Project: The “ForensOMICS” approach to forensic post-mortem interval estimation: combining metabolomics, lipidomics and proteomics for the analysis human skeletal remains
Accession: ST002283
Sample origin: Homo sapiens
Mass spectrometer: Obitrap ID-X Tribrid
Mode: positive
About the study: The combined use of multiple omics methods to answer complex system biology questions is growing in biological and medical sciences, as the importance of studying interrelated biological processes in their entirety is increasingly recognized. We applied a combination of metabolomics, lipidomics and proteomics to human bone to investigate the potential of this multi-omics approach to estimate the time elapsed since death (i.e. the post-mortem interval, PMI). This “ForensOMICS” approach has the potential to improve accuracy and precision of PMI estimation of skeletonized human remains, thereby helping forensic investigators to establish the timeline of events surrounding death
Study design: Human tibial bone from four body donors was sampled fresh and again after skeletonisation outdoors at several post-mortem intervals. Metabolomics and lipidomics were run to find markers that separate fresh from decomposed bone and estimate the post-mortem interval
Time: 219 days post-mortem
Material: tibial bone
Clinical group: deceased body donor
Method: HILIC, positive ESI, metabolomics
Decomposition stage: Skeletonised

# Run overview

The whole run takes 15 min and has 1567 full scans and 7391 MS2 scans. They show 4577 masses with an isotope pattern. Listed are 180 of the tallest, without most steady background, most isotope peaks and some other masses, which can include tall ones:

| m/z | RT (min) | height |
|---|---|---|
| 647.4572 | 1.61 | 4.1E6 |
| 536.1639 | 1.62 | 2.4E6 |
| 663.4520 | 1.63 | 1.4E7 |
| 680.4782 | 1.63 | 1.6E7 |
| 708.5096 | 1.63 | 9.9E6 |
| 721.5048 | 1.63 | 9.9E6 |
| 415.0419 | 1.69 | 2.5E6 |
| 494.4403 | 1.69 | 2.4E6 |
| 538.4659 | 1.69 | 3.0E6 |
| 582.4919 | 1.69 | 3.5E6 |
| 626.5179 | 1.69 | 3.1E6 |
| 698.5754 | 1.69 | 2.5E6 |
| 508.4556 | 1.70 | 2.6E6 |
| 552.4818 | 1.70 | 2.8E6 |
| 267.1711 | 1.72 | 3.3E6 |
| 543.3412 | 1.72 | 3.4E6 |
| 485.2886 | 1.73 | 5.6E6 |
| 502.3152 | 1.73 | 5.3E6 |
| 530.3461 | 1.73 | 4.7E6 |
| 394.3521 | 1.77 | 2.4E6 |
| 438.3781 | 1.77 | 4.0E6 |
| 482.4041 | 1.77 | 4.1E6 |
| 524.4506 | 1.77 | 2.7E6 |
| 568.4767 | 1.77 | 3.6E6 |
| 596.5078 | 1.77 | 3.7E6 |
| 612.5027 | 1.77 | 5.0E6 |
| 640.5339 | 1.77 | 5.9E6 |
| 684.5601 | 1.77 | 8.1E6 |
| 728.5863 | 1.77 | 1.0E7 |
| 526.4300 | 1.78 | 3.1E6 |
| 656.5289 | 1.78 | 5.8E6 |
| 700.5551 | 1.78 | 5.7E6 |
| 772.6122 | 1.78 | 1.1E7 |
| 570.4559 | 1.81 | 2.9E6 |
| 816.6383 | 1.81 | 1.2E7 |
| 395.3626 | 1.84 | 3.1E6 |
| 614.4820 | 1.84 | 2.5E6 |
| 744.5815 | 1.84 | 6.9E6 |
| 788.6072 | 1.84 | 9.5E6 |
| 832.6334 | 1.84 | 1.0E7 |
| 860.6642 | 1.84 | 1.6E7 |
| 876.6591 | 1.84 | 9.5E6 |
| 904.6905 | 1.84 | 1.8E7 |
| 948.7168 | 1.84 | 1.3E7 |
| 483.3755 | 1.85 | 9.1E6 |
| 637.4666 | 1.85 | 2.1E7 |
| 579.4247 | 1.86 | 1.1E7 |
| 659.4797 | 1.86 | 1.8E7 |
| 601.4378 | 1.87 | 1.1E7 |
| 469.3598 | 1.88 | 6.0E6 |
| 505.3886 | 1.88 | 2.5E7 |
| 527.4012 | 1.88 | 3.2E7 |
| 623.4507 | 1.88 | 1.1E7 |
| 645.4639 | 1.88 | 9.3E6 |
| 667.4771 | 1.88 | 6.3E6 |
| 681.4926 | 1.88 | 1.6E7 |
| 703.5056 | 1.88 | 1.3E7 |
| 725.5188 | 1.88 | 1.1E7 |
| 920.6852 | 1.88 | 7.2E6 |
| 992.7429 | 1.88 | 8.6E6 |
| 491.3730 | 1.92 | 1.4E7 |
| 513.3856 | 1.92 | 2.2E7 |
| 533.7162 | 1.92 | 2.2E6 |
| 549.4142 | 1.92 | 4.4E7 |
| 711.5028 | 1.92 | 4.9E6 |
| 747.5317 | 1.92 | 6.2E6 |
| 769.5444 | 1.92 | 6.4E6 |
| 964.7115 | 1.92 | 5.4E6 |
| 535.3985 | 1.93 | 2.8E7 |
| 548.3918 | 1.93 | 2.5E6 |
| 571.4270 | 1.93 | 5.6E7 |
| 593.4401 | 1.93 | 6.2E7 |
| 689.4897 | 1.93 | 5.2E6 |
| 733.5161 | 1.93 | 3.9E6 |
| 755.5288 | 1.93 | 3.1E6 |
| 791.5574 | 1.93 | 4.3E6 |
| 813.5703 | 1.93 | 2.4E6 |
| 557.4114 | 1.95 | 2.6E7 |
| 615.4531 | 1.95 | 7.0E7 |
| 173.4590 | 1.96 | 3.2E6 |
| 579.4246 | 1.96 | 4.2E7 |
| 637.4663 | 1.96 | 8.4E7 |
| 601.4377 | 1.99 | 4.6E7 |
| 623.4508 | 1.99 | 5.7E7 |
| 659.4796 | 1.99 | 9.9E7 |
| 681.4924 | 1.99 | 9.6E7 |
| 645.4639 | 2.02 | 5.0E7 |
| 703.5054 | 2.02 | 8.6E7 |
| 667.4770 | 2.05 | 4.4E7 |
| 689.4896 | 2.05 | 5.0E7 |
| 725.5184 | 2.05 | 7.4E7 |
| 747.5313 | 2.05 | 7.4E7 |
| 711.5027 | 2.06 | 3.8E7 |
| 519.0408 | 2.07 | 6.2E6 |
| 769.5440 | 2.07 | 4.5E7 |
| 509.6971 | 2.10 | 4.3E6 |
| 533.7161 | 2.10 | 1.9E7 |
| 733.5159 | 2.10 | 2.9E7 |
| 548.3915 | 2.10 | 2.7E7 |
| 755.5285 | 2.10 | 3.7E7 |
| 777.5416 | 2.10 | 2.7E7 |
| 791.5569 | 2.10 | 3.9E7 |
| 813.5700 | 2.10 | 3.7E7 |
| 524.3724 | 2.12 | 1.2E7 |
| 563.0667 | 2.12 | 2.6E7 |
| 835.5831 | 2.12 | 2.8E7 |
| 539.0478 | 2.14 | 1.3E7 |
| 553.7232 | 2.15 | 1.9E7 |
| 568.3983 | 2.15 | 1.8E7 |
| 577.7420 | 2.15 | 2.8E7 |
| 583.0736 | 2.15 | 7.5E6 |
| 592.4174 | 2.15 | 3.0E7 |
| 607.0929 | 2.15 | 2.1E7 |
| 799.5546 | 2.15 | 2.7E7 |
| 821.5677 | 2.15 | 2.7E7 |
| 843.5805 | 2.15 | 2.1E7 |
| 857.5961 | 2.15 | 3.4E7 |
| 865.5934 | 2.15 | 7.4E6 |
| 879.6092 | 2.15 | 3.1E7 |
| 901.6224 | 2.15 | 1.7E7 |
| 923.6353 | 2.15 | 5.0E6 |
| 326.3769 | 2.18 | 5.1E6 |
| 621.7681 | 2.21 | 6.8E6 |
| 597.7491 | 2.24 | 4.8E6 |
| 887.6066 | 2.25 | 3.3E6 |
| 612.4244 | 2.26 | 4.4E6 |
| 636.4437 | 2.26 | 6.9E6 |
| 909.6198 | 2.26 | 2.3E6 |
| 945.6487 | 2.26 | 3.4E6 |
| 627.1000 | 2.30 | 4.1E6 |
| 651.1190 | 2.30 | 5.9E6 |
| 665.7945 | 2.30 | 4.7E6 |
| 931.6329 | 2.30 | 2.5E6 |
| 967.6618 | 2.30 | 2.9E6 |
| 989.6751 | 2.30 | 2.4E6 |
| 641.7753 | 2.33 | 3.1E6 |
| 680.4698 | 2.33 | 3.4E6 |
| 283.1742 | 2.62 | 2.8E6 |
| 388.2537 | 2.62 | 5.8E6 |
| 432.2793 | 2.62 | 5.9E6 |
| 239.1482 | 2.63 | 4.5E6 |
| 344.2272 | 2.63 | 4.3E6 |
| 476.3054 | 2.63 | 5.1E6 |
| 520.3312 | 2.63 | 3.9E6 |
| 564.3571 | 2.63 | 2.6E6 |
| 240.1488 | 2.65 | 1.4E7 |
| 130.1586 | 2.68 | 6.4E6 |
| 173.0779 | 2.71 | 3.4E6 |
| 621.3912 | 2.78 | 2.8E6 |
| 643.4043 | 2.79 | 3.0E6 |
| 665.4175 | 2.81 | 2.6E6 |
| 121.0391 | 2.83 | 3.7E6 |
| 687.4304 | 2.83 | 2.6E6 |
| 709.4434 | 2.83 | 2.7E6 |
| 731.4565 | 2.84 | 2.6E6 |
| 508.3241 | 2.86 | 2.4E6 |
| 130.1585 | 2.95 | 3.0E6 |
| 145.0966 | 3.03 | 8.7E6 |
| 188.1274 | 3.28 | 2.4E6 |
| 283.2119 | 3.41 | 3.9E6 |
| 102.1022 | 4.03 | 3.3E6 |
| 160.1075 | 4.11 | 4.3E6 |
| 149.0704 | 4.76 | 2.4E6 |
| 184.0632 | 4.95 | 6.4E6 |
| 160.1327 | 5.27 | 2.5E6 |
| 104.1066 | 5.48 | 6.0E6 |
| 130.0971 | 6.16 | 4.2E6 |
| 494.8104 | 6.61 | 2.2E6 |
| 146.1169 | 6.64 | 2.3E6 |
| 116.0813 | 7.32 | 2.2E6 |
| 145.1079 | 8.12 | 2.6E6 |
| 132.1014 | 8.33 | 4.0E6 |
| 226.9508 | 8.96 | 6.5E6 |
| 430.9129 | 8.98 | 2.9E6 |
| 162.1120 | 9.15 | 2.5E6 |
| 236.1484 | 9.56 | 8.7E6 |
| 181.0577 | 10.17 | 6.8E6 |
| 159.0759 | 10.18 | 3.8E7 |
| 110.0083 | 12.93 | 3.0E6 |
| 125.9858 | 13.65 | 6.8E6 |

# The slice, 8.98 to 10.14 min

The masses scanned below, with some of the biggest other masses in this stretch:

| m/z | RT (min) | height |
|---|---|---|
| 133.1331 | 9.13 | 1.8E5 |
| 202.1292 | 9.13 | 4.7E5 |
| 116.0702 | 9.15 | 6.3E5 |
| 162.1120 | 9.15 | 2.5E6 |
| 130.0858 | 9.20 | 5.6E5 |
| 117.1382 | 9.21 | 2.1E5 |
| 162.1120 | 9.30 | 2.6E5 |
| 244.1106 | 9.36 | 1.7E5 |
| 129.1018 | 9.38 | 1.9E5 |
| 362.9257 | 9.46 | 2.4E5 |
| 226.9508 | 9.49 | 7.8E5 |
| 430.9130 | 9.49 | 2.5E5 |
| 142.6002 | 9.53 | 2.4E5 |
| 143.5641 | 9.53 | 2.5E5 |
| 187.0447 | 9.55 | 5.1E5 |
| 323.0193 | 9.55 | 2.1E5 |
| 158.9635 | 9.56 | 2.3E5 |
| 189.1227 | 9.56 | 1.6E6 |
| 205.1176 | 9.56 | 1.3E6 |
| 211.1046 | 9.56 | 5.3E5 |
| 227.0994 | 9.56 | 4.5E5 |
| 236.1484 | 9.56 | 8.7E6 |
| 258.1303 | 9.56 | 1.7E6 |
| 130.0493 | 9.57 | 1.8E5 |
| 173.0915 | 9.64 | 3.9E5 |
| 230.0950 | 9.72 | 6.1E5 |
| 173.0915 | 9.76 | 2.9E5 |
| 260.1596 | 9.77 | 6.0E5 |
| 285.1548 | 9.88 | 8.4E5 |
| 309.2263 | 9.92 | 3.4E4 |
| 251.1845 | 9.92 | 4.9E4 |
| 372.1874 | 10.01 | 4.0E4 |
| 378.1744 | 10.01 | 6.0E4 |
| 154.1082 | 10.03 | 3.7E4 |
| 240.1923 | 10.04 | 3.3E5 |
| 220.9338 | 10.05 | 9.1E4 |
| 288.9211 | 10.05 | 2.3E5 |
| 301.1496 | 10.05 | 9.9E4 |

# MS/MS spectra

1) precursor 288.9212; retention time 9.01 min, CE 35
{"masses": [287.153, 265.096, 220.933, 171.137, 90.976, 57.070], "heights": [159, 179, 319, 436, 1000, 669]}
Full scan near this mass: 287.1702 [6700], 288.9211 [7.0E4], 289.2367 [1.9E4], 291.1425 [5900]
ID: No confident match or formula.

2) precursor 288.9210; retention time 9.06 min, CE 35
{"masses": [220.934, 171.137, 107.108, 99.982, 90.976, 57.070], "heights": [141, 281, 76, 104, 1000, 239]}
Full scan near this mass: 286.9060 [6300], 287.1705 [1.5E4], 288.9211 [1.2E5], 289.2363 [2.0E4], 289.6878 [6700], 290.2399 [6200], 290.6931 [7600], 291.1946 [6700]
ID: Unassigned.

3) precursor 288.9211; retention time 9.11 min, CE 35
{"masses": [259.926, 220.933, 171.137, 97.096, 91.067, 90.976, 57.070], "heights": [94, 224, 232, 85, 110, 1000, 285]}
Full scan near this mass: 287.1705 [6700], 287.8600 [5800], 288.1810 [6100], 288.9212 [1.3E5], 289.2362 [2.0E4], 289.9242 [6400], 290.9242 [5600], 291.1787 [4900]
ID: No confident match or formula.

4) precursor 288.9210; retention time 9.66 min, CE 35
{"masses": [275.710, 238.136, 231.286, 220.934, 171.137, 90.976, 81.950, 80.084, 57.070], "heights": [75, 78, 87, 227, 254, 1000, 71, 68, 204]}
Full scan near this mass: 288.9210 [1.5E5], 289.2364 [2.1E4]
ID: Not annotated.

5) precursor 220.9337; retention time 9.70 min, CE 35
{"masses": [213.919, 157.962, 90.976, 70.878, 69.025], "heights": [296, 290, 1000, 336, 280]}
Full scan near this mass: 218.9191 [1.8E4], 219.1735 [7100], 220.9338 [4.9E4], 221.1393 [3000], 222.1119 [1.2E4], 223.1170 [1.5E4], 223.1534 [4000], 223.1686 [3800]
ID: Likely inorganic or metal-containing ion. Estimated probability 0.65.

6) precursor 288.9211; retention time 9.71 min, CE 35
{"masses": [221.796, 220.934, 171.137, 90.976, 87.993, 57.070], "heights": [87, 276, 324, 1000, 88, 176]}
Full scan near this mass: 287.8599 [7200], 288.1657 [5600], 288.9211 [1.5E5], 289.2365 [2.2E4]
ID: No annotation.

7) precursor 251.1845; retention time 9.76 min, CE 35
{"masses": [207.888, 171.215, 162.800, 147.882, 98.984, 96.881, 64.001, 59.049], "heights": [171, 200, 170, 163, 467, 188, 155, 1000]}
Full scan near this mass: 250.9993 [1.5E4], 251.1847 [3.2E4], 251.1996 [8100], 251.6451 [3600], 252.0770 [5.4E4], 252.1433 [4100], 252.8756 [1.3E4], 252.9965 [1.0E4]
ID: Best ion formula, uncertain: C12H27O5+. Much of the strong signal is not assigned to this ion.

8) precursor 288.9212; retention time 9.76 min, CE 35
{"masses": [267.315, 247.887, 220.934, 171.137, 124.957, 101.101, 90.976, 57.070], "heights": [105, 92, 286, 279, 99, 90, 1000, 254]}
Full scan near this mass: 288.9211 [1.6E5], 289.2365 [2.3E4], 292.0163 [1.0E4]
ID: No confident match or formula.

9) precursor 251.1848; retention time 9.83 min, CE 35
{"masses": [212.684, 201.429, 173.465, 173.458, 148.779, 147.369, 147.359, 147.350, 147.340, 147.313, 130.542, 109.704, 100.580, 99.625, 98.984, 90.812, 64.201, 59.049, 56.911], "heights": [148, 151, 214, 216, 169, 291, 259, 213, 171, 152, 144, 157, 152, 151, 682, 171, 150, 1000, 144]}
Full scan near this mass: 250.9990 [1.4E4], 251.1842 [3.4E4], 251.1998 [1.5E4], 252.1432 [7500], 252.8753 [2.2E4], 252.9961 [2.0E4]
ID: Best ion formula, uncertain: C12H27O5+. Much of the strong signal is not assigned to this ion.

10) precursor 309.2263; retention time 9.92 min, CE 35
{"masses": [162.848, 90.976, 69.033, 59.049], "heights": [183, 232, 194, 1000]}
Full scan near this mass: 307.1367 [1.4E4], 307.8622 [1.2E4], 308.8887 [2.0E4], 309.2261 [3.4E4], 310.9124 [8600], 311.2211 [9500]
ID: [M+H]+ of C15H32O6; best candidate, uncertain: PPG (5), CC(O)COC(C)COC(C)COC(C)COC(C)CO. Estimated probability 0.59.
Assigned peaks: m/z 69.033 C4H5O+; m/z 59.049 C3H7O+
Chance of each structure for C15H32O6 [M+H]+: PPG (5), CC(O)COC(C)COC(C)COC(C)COC(C)CO: 0.59; 1,2,3-Tris((1-ethoxy)ethoxy)propane, CCOC(C)OCC(COC(C)OCC)OC(C)OCC: 0.03; none of these: 0.38

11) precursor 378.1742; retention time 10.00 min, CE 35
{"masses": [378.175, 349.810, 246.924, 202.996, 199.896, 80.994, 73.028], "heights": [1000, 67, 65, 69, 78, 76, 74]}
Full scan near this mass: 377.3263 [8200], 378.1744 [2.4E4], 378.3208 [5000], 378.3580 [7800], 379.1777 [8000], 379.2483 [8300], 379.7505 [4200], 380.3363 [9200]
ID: Ion C15H25N5NaO5+, likely [M+Na]+ of C15H25N5O5; structure open. Another ion of the same compound would help confirm this. Estimated probability 0.77.
Assigned peaks: m/z 378.175 precursor; m/z 80.994 C2H2NaO2+; m/z 73.028 C3H5O2+

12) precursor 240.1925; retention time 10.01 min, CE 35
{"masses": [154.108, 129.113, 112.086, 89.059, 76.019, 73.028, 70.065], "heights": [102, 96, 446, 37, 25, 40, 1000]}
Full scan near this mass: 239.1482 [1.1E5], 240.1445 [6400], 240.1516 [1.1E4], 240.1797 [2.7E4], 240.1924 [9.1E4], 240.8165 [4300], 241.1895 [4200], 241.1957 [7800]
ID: Best ion formula, uncertain: C10H22N7+. Estimated probability 0.57.
Assigned peaks: m/z 154.108 C6H12N5+; m/z 129.113 C5H13N4+; m/z 112.086 C5H10N3+; m/z 70.065 C4H8N+
Chance of each structure for C10H21N7 [M+H]+: C1CNC(NCCNCCNC2=NCCN2)=N1: 0.06; NCCN1CCN=C1NCCN1CCN=C1N: 0.04; none of these: 0.90

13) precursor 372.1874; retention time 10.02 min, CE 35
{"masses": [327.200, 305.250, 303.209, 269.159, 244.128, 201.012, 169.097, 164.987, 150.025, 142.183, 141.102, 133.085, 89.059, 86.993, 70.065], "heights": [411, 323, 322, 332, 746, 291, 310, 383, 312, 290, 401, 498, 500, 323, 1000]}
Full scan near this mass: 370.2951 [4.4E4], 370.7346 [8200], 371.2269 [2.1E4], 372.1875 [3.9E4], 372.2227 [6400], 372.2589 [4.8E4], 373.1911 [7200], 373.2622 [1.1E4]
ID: Ion C15H26N5O6+, likely [M+H]+ of C15H25N5O6; structure open. A better scan would help confirm this. Estimated probability 0.91. The spectrum may be mixed.
Assigned peaks: m/z 269.159 C12H21N4O3+; m/z 244.128 C10H18N3O4+; m/z 169.097 C8H13N2O2+; m/z 141.102 C7H13N2O+; m/z 133.085 C6H13O3+; m/z 89.059 C4H9O2+; m/z 70.065 C4H8N+
Chance of each structure for C15H25N5O6 [M+H]+: CC(N)C(=O)NCC(=O)N1CCCC1C(=O)NC(C)C(=O)NCC(=O)O (in silico): 0.19; none of these: 0.81

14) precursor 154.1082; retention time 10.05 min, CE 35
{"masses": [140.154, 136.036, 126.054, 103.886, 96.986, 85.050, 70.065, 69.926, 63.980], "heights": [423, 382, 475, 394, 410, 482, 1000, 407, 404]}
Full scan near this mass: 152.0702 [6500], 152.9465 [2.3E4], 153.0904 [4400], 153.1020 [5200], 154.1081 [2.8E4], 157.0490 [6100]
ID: Ion C6H12N5+, likely [M+H]+ of C6H11N5; structure open. Much of the strong signal is not assigned to this ion.

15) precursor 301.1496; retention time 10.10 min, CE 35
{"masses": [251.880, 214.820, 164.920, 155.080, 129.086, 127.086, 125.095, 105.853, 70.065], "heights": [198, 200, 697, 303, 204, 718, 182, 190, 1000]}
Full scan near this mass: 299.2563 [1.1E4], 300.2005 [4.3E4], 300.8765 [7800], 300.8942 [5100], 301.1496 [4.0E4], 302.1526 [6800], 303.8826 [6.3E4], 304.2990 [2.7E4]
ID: Ion C12H21N4O5+, likely [M+H]+ of C12H20N4O5; structure open. Estimated probability 0.95.
Assigned peaks: m/z 155.080 C7H11N2O2+; m/z 127.086 C6H11N2O+; m/z 125.095 C8H13O+; m/z 70.065 C4H8N+

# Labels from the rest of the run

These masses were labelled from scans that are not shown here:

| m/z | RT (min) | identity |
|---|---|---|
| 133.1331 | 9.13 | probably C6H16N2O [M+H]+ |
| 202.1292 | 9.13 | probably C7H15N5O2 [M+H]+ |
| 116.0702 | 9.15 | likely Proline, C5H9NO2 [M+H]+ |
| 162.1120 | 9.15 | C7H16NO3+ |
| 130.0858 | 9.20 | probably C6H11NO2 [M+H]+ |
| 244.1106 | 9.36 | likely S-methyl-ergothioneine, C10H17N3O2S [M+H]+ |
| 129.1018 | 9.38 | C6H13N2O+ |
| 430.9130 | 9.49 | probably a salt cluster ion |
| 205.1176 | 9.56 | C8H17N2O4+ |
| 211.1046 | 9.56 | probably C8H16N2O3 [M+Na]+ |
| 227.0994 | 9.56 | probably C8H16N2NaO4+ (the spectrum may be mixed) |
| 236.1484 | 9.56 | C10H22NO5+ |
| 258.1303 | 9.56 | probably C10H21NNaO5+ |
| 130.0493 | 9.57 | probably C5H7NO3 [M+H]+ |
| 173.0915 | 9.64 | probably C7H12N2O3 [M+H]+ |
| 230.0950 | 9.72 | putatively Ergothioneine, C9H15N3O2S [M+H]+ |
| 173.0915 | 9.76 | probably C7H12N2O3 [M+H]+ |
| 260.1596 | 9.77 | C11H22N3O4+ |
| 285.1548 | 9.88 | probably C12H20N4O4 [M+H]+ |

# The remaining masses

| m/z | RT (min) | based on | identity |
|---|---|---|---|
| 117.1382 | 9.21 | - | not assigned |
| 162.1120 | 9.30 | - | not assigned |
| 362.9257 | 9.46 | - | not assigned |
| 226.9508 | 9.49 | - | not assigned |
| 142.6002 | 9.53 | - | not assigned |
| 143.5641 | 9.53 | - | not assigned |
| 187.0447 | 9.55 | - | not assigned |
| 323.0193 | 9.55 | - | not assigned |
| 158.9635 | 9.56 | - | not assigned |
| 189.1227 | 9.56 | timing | probably [M+H]+ of the molecule that gives 211.1046 (C8H16N2O3) |
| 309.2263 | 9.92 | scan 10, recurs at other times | tentatively PPG (5), C15H32O6 [M+H]+, usually a lab contaminant (perhaps background, or a peak's tail) |
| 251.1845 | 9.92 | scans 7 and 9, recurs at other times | tentatively C12H27O5+ (the spectrum may be mixed) (perhaps background, or a peak's tail) |
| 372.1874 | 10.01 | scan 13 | probably C15H25N5O6 [M+H]+ (the spectrum may be mixed) |
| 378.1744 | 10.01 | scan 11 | probably C15H25N5O5 [M+Na]+ |
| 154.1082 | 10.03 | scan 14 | probably C6H11N5 [M+H]+ (the spectrum may be mixed) |
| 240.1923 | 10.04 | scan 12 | tentatively C10H22N7+ |
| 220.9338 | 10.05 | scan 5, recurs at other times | probably an inorganic or metal-containing ion (perhaps background, or a peak's tail) |
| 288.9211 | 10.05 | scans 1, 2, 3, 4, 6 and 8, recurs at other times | not assigned (perhaps background, or a peak's tail) |
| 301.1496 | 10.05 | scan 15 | probably C12H20N4O5 [M+H]+ |

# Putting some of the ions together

- At 9.56 min, 2 masses probably come from one molecule, C8H16N2O3: 211.1046 [M+Na]+ and 189.1227 [M+H]+.